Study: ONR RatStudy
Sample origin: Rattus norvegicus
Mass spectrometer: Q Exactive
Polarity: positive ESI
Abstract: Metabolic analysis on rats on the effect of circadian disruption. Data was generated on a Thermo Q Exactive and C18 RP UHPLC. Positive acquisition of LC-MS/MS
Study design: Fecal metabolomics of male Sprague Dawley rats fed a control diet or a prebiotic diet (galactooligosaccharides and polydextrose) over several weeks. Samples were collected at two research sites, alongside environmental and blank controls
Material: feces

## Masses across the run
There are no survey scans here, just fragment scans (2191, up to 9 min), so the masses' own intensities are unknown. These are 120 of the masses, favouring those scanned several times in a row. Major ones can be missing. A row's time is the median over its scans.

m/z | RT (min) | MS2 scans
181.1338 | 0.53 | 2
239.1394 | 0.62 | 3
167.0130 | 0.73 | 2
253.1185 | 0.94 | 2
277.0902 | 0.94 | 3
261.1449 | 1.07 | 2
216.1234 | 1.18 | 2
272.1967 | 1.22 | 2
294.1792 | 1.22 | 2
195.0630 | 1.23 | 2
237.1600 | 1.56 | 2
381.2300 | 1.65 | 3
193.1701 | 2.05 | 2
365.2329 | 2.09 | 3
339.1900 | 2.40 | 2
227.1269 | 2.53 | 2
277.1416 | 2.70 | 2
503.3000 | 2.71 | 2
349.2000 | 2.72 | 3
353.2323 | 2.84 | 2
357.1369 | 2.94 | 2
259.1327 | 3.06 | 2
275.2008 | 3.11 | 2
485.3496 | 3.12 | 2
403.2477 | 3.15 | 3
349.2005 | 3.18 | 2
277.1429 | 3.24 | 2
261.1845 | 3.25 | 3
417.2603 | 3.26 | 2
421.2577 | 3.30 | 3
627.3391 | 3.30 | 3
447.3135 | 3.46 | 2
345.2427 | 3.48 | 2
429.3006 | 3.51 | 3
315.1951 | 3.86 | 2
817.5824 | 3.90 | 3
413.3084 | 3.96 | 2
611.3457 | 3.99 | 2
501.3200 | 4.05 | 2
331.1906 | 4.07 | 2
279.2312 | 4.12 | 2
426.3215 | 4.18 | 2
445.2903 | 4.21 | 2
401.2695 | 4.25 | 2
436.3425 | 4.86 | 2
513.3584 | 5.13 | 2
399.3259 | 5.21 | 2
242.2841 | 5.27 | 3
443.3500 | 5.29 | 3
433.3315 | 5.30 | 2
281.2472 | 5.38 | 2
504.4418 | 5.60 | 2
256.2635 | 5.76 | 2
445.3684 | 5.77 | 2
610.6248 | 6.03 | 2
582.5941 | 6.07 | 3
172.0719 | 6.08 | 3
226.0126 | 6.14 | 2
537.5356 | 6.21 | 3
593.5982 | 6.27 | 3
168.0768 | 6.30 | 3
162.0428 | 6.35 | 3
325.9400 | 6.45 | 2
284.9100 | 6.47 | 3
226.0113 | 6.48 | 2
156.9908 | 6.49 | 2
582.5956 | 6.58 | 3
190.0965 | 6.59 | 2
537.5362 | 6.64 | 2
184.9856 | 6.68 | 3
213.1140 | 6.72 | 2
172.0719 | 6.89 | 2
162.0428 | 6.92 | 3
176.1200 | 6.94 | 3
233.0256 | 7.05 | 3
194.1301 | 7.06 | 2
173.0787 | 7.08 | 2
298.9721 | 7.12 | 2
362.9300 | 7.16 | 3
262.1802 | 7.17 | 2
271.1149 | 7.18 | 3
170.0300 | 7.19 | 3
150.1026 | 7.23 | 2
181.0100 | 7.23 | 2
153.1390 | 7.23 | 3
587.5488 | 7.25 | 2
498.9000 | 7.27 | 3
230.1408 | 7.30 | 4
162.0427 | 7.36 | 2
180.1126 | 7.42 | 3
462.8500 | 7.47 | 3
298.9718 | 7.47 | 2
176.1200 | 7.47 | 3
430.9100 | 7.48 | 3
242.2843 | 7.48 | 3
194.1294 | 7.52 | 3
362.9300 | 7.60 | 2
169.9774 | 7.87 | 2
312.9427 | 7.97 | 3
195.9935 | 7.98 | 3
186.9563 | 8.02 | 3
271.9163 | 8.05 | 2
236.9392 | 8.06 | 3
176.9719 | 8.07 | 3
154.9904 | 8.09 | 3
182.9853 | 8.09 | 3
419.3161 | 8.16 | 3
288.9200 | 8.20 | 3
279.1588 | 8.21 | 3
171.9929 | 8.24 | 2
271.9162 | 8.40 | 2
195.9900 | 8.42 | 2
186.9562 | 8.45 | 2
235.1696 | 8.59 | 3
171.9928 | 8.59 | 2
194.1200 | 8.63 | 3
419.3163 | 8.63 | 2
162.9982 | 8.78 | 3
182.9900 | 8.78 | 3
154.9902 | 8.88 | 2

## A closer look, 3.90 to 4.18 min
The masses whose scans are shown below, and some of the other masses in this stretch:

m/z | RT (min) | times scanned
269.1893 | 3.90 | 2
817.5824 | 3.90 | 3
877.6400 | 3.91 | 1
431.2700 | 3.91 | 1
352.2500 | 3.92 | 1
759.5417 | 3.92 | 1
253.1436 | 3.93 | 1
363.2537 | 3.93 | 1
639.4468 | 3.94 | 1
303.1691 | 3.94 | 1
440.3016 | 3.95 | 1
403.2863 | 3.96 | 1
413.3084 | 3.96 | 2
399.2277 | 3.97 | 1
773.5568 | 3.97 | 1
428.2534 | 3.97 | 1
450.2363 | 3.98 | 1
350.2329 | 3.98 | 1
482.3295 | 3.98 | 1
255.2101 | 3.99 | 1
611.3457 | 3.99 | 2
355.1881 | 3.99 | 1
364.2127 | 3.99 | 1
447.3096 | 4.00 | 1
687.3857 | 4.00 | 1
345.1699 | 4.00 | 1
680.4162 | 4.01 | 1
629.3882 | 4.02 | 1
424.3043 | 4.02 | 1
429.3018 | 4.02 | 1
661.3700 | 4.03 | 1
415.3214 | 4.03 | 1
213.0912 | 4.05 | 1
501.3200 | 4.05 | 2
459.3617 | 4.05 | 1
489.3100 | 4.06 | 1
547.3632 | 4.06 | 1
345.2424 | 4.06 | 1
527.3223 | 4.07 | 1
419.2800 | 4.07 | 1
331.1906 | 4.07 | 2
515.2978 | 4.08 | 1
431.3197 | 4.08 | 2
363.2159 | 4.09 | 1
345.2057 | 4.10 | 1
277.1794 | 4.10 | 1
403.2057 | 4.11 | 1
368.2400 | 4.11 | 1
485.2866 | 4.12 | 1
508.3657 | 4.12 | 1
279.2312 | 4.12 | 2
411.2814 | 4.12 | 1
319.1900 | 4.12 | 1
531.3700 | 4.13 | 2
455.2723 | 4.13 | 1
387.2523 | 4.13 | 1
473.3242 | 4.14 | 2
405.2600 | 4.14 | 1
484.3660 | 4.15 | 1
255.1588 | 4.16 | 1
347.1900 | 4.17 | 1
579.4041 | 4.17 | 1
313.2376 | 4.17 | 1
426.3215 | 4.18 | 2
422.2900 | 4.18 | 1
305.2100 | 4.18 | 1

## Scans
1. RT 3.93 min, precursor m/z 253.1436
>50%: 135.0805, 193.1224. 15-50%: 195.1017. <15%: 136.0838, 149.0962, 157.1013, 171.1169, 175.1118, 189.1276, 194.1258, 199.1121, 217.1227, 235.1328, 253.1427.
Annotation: Ion C14H21O4+, likely [M+H]+ of C14H20O4; structure open. Estimated probability 0.91.
Peaks: m/z 135.0805 C9H11O+; m/z 157.1013 C12H13+; m/z 171.1169 C13H15+; m/z 175.1118 C12H15O+ loss of C2H6O3; m/z 189.1276 C13H17O+ loss of CH2O2 + H2O; m/z 193.1224 C12H17O2+ loss of C2H4O2; m/z 195.1017 C11H15O3+ loss of C3H6O; m/z 217.1227 C14H17O2+ loss of 2 H2O; m/z 235.1328 C14H19O3+ loss of H2O; m/z 253.1427 C14H21O4+ (precursor)

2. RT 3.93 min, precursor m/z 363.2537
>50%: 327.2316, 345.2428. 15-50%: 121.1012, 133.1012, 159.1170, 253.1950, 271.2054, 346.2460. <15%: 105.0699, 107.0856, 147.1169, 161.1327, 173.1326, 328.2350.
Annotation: The ion is C22H35O4+. Estimated probability 1.00. Likely class: Steroids and steroid derivatives.
Peaks: m/z 105.0699 C8H9+; m/z 107.0856 C8H11+; m/z 133.1012 C10H13+; m/z 147.1169 C11H15+; m/z 159.1170 C12H15+; m/z 161.1327 C12H17+; m/z 173.1326 C13H17+; m/z 253.1950 C19H25+; m/z 271.2054 C19H27O+ loss of C3H8O3; m/z 327.2316 C22H31O2+ loss of 2 H2O; m/z 345.2428 C22H33O3+ loss of H2O

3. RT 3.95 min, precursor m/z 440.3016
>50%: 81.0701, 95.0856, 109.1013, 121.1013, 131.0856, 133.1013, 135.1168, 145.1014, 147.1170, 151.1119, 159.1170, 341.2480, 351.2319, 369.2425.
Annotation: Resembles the [M+NH4]+ spectrum of cholic acid (CC(CCC(=O)O)C1CCC2C3C(O)CC4CC(O)CCC4(C)C3CC(O)C12C, m/z 426.3214); the precursor differs by +O -H2. 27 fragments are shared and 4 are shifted. Ion C24H42NO6+, neutral C24H38O6. The link is tentative.
Peaks: m/z 81.0701 C6H9+; m/z 95.0856 C7H11+; m/z 109.1013 C8H13+; m/z 131.0856 C10H11+; m/z 133.1013 C10H13+; m/z 135.1168 C10H15+; m/z 145.1014 C11H13+; m/z 147.1170 C11H15+; m/z 159.1170 C12H15+; m/z 351.2319 C24H31O2+; m/z 369.2425 C24H33O3+

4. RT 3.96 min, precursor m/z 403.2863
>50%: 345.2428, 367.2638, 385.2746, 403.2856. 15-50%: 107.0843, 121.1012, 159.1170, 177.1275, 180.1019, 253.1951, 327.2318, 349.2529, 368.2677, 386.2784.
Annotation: The ion is C25H39O4+. Estimated probability 1.00. Likely class: Steroids and steroid derivatives.
Peaks: m/z 159.1170 C12H15+; m/z 177.1275 C12H17O+; m/z 253.1951 C19H25+; m/z 327.2318 C22H31O2+ loss of C3H8O2; m/z 345.2428 C22H33O3+ loss of C3H6O; m/z 349.2529 C25H33O+ loss of 3 H2O; m/z 367.2638 C25H35O2+ loss of 2 H2O; m/z 385.2746 C25H37O3+ loss of H2O; m/z 403.2856 C25H39O4+ (precursor)

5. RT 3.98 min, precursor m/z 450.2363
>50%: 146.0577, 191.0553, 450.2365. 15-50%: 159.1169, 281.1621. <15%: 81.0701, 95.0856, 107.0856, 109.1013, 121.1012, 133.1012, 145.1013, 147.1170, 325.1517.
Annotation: Low-mass fragments fit 159.1169 C12H15+, 147.1170 C11H15+, 145.1013 C11H13+, 133.1012 C10H13+, 109.1013 C8H13+, 107.0856 C8H11+, 95.0856 C7H11+, 81.0701 C6H9+. No formula scored well. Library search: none.

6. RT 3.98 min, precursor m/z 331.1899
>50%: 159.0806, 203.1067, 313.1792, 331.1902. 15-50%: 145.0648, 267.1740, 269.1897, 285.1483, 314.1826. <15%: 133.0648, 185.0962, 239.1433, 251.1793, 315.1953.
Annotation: The ion is C20H27O4+. Estimated probability 1.00.
Peaks: m/z 133.0648 C9H9O+; m/z 145.0648 C10H9O+; m/z 159.0806 C11H11O+; m/z 185.0962 C13H13O+; m/z 203.1067 C13H15O2+; m/z 239.1433 C17H19O+ loss of C3H8O3; m/z 251.1793 C19H23+ loss of CH4O4; m/z 267.1740 C19H23O+ loss of CH2O2 + H2O; m/z 269.1897 C19H25O+ loss of CH2O3; m/z 285.1483 C18H21O3+ loss of C2H6O; m/z 313.1792 C20H25O3+ loss of H2O; m/z 331.1902 C20H27O4+ (precursor)

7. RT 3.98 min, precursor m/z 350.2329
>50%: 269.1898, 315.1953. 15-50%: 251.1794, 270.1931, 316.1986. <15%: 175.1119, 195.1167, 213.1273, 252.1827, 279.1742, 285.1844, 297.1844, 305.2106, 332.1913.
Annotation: Tentatively CC(C)(O)c1ccc2c(c1)C(O)CC1C(C)(C(=O)O)CCCC21C or a related isomer (C20H28O4, [M+NH4]+). Estimated probability 0.65.
Chance of each structure for C20H28O4 [M+NH4]+: CC(C)(O)c1ccc2c(c1)C(O)CC1C(C)(C(=O)O)CCCC21C 0.28; CC(CO)c1ccc2c(c1)C(O)CC1C(C)(C(=O)O)CCCC21C 0.12; 1beta,7beta-Dihydroxydehydroabietic acid, CC(C)c1ccc2c(c1)C(O)CC1C(C)(C(=O)O)CCC(O)C21C 0.05; CC(C)(O)c1ccc2c(c1)CCC1C(C)(C(=O)O)CCC(O)C21C 0.03; CC(O)(CO)c1ccc2c(c1)CCC1C(C)(C(=O)O)CCCC21C 0.03; something else 0.49
Peaks: m/z 175.1119 C12H15O+; m/z 251.1794 C19H23+; m/z 269.1898 C19H25O+; m/z 279.1742 C20H23O+; m/z 285.1844 C19H25O2+; m/z 297.1844 C20H25O2+ loss of 2 H2O + NH3; m/z 305.2106 C19H29O3+ loss of CH3NO; m/z 315.1953 C20H27O3+ loss of H2O + NH3

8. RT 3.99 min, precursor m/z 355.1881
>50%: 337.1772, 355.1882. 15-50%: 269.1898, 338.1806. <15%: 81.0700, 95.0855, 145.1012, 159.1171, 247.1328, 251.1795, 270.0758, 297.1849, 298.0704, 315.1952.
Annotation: Comes out with scan 7, and the two masses fit one molecule, C20H28O4, as [M+NH4]+ there and [M+Na]+ here. The ion is then C20H28NaO4+.
Peaks: m/z 251.1795 C19H23+; m/z 269.1898 C19H25O+ loss of CH3NaO3; m/z 337.1772 C20H26NaO3+ loss of H2O; m/z 355.1882 C20H28NaO4+ (precursor)

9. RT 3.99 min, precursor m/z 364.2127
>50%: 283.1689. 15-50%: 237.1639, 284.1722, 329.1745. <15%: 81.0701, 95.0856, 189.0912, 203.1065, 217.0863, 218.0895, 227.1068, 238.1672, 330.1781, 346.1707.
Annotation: Ion C20H30NO5+, likely [M+NH4]+ of C20H26O5; structure open. Estimated probability 0.97.
Chance of each structure for C20H26O5 [M+NH4]+: CC(C(=O)O)c1ccc2c(c1)C(O)CC1C(C)(C(=O)O)CCCC21C (in silico) 0.08; CC(CO)c1ccc2c(c1)C(=O)CC1C(C)(C(=O)O)CCC(O)C21C 0.05; something else 0.87
Peaks: m/z 95.0856 C7H11+; m/z 189.0912 C12H13O2+; m/z 203.1065 C13H15O2+; m/z 217.0863 C13H13O3+; m/z 237.1639 C18H21+; m/z 283.1689 C19H23O2+; m/z 329.1745 C20H25O4+ loss of H2O + NH3

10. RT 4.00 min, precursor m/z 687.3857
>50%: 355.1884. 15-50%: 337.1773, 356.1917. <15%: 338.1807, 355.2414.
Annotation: Elutes with scan 7, and together they fit one molecule, C20H28O4, as [M+NH4]+ there and [2M+Na]+ here. That would make the ion C40H56NaO8+.
Peaks: m/z 337.1773 C20H26NaO3+

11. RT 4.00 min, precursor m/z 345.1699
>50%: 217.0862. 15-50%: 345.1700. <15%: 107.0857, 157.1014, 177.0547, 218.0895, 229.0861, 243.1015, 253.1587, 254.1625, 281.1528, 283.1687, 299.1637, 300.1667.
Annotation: Ion C20H25O5+, likely [M+H]+ of C20H24O5; structure open. Estimated probability 1.00.
Chance of each structure for C20H24O5 [M+H]+: CC(C(=O)O)c1ccc2c(c1)C(=O)CC1C(C)(C(=O)O)CCCC21C (in silico) 0.19; CC1(C(=O)O)CCCC2(C)C3=C(CCC12)C(=O)C1=C(CC3)C(=O)OC1 0.05; something else 0.76
Peaks: m/z 157.1014 C12H13+; m/z 177.0547 C10H9O3+; m/z 217.0862 C13H13O3+; m/z 229.0861 C14H13O3+; m/z 243.1015 C15H15O3+; m/z 253.1587 C18H21O+ loss of C2H4O4; m/z 283.1687 C19H23O2+ loss of CH2O3; m/z 299.1637 C19H23O3+ loss of CH2O2; m/z 345.1700 C20H25O5+ (precursor)

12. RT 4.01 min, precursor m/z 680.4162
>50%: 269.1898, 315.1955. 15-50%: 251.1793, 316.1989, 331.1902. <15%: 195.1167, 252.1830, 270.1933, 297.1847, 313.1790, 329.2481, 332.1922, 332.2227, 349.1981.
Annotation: Best ion formula, uncertain: C40H58NO8+. Estimated probability 0.56.
Peaks: m/z 251.1793 C19H23+; m/z 269.1898 C19H25O+; m/z 297.1847 C20H25O2+; m/z 313.1790 C20H25O3+; m/z 315.1955 C20H27O3+; m/z 331.1902 C20H27O4+; m/z 332.2227 C20H30NO3+

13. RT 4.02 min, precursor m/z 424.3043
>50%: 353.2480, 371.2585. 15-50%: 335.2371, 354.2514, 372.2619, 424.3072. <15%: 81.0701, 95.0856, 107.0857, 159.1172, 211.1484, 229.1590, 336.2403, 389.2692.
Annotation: C24H38O5, [M+NH4]+: 3-Dehydrocholic acid or an isomer (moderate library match). CC(CCC(=O)O)C1CCC2C3C(O)CC4CC(=O)CCC4(C)C3CC(O)C12C.
Peaks: m/z 81.0701 C6H9+; m/z 95.0856 C7H11+; m/z 107.0857 C8H11+; m/z 159.1172 C12H15+; m/z 211.1484 C16H19+; m/z 335.2371 C24H31O+; m/z 353.2480 C24H33O2+; m/z 371.2585 C24H35O3+ loss of 2 H2O + NH3; m/z 424.3072 C24H42NO5+ (precursor)

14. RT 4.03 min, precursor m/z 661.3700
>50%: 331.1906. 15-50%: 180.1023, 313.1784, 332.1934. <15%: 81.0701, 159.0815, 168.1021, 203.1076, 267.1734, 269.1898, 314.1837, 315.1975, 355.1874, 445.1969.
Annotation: The ion is C40H53O8+. Estimated probability 0.97.
Peaks: m/z 81.0701 C6H9+; m/z 159.0815 C11H11O+; m/z 203.1076 C13H15O2+; m/z 267.1734 C19H23O+; m/z 269.1898 C19H25O+; m/z 313.1784 C20H25O3+; m/z 315.1975 C20H27O3+; m/z 331.1906 C20H27O4+

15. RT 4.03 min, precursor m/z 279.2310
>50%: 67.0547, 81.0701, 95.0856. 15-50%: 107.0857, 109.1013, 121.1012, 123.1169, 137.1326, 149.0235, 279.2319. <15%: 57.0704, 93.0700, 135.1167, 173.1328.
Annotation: The ion is C18H31O2+. Estimated probability 1.00.
Peaks: m/z 57.0704 C4H9+; m/z 67.0547 C5H7+; m/z 81.0701 C6H9+; m/z 93.0700 C7H9+; m/z 95.0856 C7H11+; m/z 107.0857 C8H11+; m/z 109.1013 C8H13+; m/z 123.1169 C9H15+; m/z 135.1167 C10H15+; m/z 137.1326 C10H17+; m/z 279.2319 C18H31O2+ (precursor)

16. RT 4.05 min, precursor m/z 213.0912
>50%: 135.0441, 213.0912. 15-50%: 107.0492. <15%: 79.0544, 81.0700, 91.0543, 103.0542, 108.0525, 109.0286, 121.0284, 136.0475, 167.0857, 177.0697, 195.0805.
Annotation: The ion is C14H13O2+. Estimated probability 1.00.
Peaks: m/z 91.0543 C7H7+; m/z 103.0542 C8H7+; m/z 107.0492 C7H7O+; m/z 121.0284 C7H5O2+ loss of C7H8; m/z 135.0441 C8H7O2+ loss of C6H6; m/z 167.0857 C13H11+ loss of CH2O2; m/z 195.0805 C14H11O+ loss of H2O; m/z 213.0912 C14H13O2+ (precursor)

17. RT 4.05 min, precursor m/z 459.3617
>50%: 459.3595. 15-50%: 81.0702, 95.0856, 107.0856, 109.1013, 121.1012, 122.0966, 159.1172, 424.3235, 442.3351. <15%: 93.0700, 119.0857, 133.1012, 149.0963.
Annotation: Neutral losses: NH3 to 442.3351, H2O + NH3 to 424.3235. Candidate ion formulas, none certain: C25H51N2O3S+, score 0.85. If right, neutral C25H50N2O3S, [M+H]+. If C25H51N2O3S+: fragment formulas: 442.3351 C25H48NO3S+, 424.3235 C25H46NO2S+, 159.1172 C12H15+, 149.0963 C10H13O+, 133.1012 C10H13+, 122.0966 C8H12N+, 119.0857 C9H11+, 109.1013 C8H13+, 107.0856 C8H11+, 95.0856 C7H11+, 93.0700 C7H9+, 81.0702 C6H9+. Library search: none.

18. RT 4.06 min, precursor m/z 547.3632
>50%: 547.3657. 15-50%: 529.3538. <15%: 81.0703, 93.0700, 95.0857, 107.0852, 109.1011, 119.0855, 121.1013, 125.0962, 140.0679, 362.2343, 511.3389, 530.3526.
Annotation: Neutral losses: H2O to 529.3538. Low-mass fragments fit 119.0855 C9H11+, 109.1011 C8H13+, 107.0852 C8H11+, 95.0857 C7H11+, 93.0700 C7H9+, 81.0703 C6H9+. No formula scored well. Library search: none.

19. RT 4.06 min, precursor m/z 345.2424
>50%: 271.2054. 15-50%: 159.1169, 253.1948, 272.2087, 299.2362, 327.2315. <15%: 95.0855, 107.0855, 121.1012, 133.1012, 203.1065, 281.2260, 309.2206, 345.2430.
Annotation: The ion is C22H33O3+. Estimated probability 1.00.
Peaks: m/z 95.0855 C7H11+; m/z 107.0855 C8H11+; m/z 133.1012 C10H13+; m/z 159.1169 C12H15+; m/z 203.1065 C13H15O2+; m/z 253.1948 C19H25+ loss of C3H8O3; m/z 271.2054 C19H27O+ loss of C3H6O2; m/z 281.2260 C21H29+ loss of CH2O2 + H2O; m/z 299.2362 C21H31O+ loss of CH2O2; m/z 309.2206 C22H29O+ loss of 2 H2O; m/z 327.2315 C22H31O2+ loss of H2O; m/z 345.2430 C22H33O3+ (precursor)

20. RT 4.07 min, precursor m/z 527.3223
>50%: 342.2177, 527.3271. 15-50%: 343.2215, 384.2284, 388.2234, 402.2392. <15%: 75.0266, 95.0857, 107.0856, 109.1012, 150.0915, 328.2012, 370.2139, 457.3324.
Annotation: Low-mass fragments fit 109.1012 C8H13+, 107.0856 C8H11+, 95.0857 C7H11+. No formula scored well. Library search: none.

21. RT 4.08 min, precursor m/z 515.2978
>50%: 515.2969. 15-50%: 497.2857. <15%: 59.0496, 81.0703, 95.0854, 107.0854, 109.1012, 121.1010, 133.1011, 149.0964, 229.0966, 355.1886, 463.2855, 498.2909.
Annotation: Ion C28H44NaO7+, likely [M+Na]+ of C28H44O7; structure open. Estimated probability 0.94.
Peaks: m/z 59.0496 C3H7O+; m/z 81.0703 C6H9+; m/z 95.0854 C7H11+; m/z 107.0854 C8H11+; m/z 109.1012 C8H13+; m/z 133.1011 C10H13+; m/z 149.0964 C10H13O+; m/z 355.1886 C20H28NaO4+; m/z 497.2857 C28H42NaO6+ loss of H2O; m/z 515.2969 C28H44NaO7+ (precursor)

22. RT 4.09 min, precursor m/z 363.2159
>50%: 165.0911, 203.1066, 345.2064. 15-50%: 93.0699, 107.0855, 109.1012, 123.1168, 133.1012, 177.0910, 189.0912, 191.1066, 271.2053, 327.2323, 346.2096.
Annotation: Ion C21H31O5+, likely [M+H]+ of C21H30O5; structure open. Estimated probability 0.80.
Peaks: m/z 93.0699 C7H9+; m/z 107.0855 C8H11+; m/z 109.1012 C8H13+; m/z 123.1168 C9H15+; m/z 133.1012 C10H13+; m/z 165.0911 C10H13O2+; m/z 177.0910 C11H13O2+; m/z 189.0912 C12H13O2+; m/z 191.1066 C12H15O2+; m/z 203.1066 C13H15O2+; m/z 271.2053 C19H27O+ loss of C2H4O4; m/z 345.2064 C21H29O4+ loss of H2O

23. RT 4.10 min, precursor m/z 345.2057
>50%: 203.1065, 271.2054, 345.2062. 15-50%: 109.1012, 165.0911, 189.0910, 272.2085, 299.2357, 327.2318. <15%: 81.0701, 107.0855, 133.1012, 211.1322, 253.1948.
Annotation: Appears at about the same time as scan 22, and together they fit one molecule, C21H30O5, as [M+H]+ there and [M+H-H2O]+ here. That would make the ion C21H29O4+.
Chance of each structure for C21H28O4 [M+H]+: CC(=CCCC1(C)C=Cc2c(C)c(O)c(C)c(C)c2O1)CCC(=O)O (in silico) 0.15; something else 0.85
Peaks: m/z 81.0701 C6H9+; m/z 107.0855 C8H11+; m/z 109.1012 C8H13+; m/z 133.1012 C10H13+; m/z 165.0911 C10H13O2+; m/z 189.0910 C12H13O2+; m/z 203.1065 C13H15O2+; m/z 211.1322 C12H19O3+; m/z 253.1948 C19H25+ loss of C2H4O4; m/z 271.2054 C19H27O+ loss of C2H2O3; m/z 345.2062 C21H29O4+ (precursor)

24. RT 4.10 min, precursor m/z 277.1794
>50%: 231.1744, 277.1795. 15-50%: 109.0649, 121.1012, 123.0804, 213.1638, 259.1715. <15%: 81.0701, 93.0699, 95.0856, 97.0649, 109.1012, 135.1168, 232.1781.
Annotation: The ion is C17H25O3+. Estimated probability 1.00.
Peaks: m/z 81.0701 C6H9+; m/z 93.0699 C7H9+; m/z 95.0856 C7H11+; m/z 97.0649 C6H9O+; m/z 109.0649 C7H9O+; m/z 109.1012 C8H13+; m/z 123.0804 C8H11O+; m/z 135.1168 C10H15+; m/z 213.1638 C16H21+ loss of CH2O2 + H2O; m/z 231.1744 C16H23O+ loss of CH2O2; m/z 277.1795 C17H25O3+ (precursor)

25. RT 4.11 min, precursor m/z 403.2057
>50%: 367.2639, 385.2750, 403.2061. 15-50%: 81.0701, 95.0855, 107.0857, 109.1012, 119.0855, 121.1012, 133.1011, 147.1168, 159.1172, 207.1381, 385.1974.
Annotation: Low-mass fragments fit 159.1172 C12H15+, 147.1168 C11H15+, 133.1011 C10H13+, 119.0855 C9H11+, 109.1012 C8H13+, 107.0857 C8H11+, 95.0855 C7H11+, 81.0701 C6H9+. No formula scored well. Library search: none.

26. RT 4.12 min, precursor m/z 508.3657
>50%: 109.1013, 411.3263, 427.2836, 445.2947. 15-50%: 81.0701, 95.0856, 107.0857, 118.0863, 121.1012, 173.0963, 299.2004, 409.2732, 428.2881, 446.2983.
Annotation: Best ion formula, uncertain: C29H50NO6+. A better scan would help confirm this. Estimated probability 0.65.
Peaks: m/z 81.0701 C6H9+; m/z 95.0856 C7H11+; m/z 107.0857 C8H11+; m/z 109.1013 C8H13+; m/z 173.0963 C12H13O+; m/z 409.2732 C27H37O3+; m/z 411.3263 C28H43O2+; m/z 427.2836 C27H39O4+; m/z 445.2947 C27H41O5+

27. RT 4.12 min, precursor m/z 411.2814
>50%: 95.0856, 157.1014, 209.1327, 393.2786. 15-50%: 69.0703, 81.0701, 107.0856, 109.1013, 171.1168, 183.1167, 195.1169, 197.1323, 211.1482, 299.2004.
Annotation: Low-mass fragments fit 171.1168 C13H15+, 157.1014 C12H13+, 109.1013 C8H13+, 107.0856 C8H11+, 95.0856 C7H11+, 81.0701 C6H9+, 69.0703 C5H9+. No formula scored well. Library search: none.

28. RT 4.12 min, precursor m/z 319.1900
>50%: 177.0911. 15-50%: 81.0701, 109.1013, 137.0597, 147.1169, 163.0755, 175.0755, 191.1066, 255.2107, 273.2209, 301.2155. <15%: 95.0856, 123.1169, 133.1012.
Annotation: Ion C19H27O4+, likely [M+H]+ of C19H26O4; structure open. Estimated probability 0.77.
Peaks: m/z 81.0701 C6H9+; m/z 95.0856 C7H11+; m/z 109.1013 C8H13+; m/z 123.1169 C9H15+; m/z 133.1012 C10H13+; m/z 137.0597 C8H9O2+; m/z 147.1169 C11H15+; m/z 163.0755 C10H11O2+; m/z 175.0755 C11H11O2+; m/z 177.0911 C11H13O2+; m/z 191.1066 C12H15O2+

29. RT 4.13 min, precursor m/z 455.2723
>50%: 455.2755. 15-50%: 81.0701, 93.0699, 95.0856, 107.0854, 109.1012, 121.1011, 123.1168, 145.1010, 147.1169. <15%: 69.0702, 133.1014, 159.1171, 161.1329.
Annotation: Low-mass fragments fit 161.1329 C12H17+, 159.1171 C12H15+, 147.1169 C11H15+, 145.1010 C11H13+, 133.1014 C10H13+, 123.1168 C9H15+, 109.1012 C8H13+, 107.0854 C8H11+, 95.0856 C7H11+, 93.0699 C7H9+, 81.0701 C6H9+, 69.0702 C5H9+. No formula scored well. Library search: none.

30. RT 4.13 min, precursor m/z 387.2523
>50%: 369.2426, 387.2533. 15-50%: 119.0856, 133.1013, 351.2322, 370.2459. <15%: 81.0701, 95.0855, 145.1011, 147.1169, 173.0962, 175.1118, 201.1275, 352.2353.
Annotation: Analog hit: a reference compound | CC(CCC(=O)O)C1CCC2C3CC(=O)C4CC(O)CCC4(C)C3CCC12C | [M+H-H2O]+ | delta +13.9793 | +O -H2. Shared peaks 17, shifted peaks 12. That gives C24H35O4+. The scaffold is a hypothesis.
Peaks: m/z 95.0855 C7H11+; m/z 119.0856 C9H11+; m/z 133.1013 C10H13+; m/z 145.1011 C11H13+; m/z 147.1169 C11H15+; m/z 173.0962 C12H13O+; m/z 175.1118 C12H15O+; m/z 201.1275 C14H17O+; m/z 351.2322 C24H31O2+ loss of 2 H2O; m/z 369.2426 C24H33O3+ loss of H2O; m/z 387.2533 C24H35O4+ (precursor)

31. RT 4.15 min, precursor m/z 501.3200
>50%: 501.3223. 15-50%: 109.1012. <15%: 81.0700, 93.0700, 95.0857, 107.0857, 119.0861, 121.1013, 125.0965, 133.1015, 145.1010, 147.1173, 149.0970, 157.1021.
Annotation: The ion is C30H45O6+. Estimated probability 0.99.
Peaks: m/z 81.0700 C6H9+; m/z 93.0700 C7H9+; m/z 95.0857 C7H11+; m/z 107.0857 C8H11+; m/z 109.1012 C8H13+; m/z 119.0861 C9H11+; m/z 125.0965 C8H13O+; m/z 133.1015 C10H13+; m/z 145.1010 C11H13+; m/z 147.1173 C11H15+; m/z 149.0970 C10H13O+; m/z 157.1021 C12H13+; m/z 501.3223 C30H45O6+ (precursor)

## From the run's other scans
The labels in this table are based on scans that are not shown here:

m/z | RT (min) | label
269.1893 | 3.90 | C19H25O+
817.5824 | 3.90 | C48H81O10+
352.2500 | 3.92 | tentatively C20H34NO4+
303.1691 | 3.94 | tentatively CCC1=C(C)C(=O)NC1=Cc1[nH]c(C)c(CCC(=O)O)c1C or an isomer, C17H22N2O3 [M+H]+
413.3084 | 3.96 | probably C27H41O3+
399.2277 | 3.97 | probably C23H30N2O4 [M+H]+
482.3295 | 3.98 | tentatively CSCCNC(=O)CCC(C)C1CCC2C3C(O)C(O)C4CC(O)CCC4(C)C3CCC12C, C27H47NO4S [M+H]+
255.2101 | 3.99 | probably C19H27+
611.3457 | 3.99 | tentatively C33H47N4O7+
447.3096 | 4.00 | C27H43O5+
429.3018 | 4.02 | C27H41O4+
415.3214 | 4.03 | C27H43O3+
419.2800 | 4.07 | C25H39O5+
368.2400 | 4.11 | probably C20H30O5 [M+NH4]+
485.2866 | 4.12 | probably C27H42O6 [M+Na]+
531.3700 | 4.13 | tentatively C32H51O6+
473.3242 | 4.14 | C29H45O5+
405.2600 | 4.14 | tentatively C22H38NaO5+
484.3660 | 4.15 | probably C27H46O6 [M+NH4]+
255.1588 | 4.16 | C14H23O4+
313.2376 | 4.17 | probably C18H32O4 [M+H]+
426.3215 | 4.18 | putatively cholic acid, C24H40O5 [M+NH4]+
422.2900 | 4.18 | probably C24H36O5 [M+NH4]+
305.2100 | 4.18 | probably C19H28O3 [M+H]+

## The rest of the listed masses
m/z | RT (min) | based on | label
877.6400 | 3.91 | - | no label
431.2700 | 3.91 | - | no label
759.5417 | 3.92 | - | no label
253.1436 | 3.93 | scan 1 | probably C14H20O4 [M+H]+
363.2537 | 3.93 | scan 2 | C22H35O4+
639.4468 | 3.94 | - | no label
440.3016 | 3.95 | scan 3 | probably C24H38O6 [M+NH4]+
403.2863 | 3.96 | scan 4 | C25H39O4+
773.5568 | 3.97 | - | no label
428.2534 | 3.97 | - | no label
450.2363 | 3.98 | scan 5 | no label
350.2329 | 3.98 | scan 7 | tentatively CC(C)(O)c1ccc2c(c1)C(O)CC1C(C)(C(=O)O)CCCC21C or an isomer, C20H28O4 [M+NH4]+
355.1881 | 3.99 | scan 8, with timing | probably [M+Na]+ of the molecule that gives 350.2329 (C20H28O4)
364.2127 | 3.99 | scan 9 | probably C20H26O5 [M+NH4]+
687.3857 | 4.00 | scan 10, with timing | probably [2M+Na]+ of the molecule that gives 350.2329 (C20H28O4)
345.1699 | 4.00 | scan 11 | probably C20H24O5 [M+H]+
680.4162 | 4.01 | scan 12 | tentatively C40H58NO8+
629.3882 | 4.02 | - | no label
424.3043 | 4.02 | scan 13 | tentatively 3-Dehydrocholic acid or an isomer, C24H38O5 [M+NH4]+
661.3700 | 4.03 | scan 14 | C40H53O8+
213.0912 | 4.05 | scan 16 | C14H13O2+
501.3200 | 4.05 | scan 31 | C30H45O6+
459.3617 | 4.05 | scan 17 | no label
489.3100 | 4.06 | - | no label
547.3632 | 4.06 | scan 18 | no label
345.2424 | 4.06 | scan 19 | C22H33O3+
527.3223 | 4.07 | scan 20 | no label
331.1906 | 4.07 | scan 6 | C20H27O4+
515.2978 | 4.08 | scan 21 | probably C28H44O7 [M+Na]+
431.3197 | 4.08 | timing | probably [M+H-2H2O]+ of the molecule that gives 484.3660 (C27H46O6)
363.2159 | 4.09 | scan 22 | probably C21H30O5 [M+H]+
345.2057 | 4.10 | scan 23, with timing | probably [M+H-H2O]+ of the molecule that gives 363.2159 (C21H30O5)
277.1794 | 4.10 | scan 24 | C17H25O3+
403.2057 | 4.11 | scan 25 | no label
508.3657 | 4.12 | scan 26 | tentatively C29H50NO6+
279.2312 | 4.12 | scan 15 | C18H31O2+
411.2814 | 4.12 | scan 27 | no label
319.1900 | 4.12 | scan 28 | probably C19H26O4 [M+H]+
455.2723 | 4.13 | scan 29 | no label
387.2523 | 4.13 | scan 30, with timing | probably [M+H-H2O]+ of the molecule that gives 422.2900 (C24H36O5)
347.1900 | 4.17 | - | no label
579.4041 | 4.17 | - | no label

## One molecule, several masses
- At 3.98 min, 3 masses probably come from one molecule, tentatively CC(C)(O)c1ccc2c(c1)C(O)CC1C(C)(C(=O)O)CCCC21C or an isomer (C20H28O4): 350.2329 [M+NH4]+, 355.1881 [M+Na]+ and 687.3857 [2M+Na]+.
- At 4.09 min, 2 masses probably come from one molecule, C21H30O5: 363.2159 [M+H]+ and 345.2057 [M+H-H2O]+.
- At 4.15 min, 2 masses probably come from one molecule, C27H46O6: 484.3660 [M+NH4]+ and 431.3197 [M+H-2H2O]+.
- At 4.18 min, 2 masses probably come from one molecule, C24H36O5: 422.2900 [M+NH4]+ and 387.2523 [M+H-H2O]+.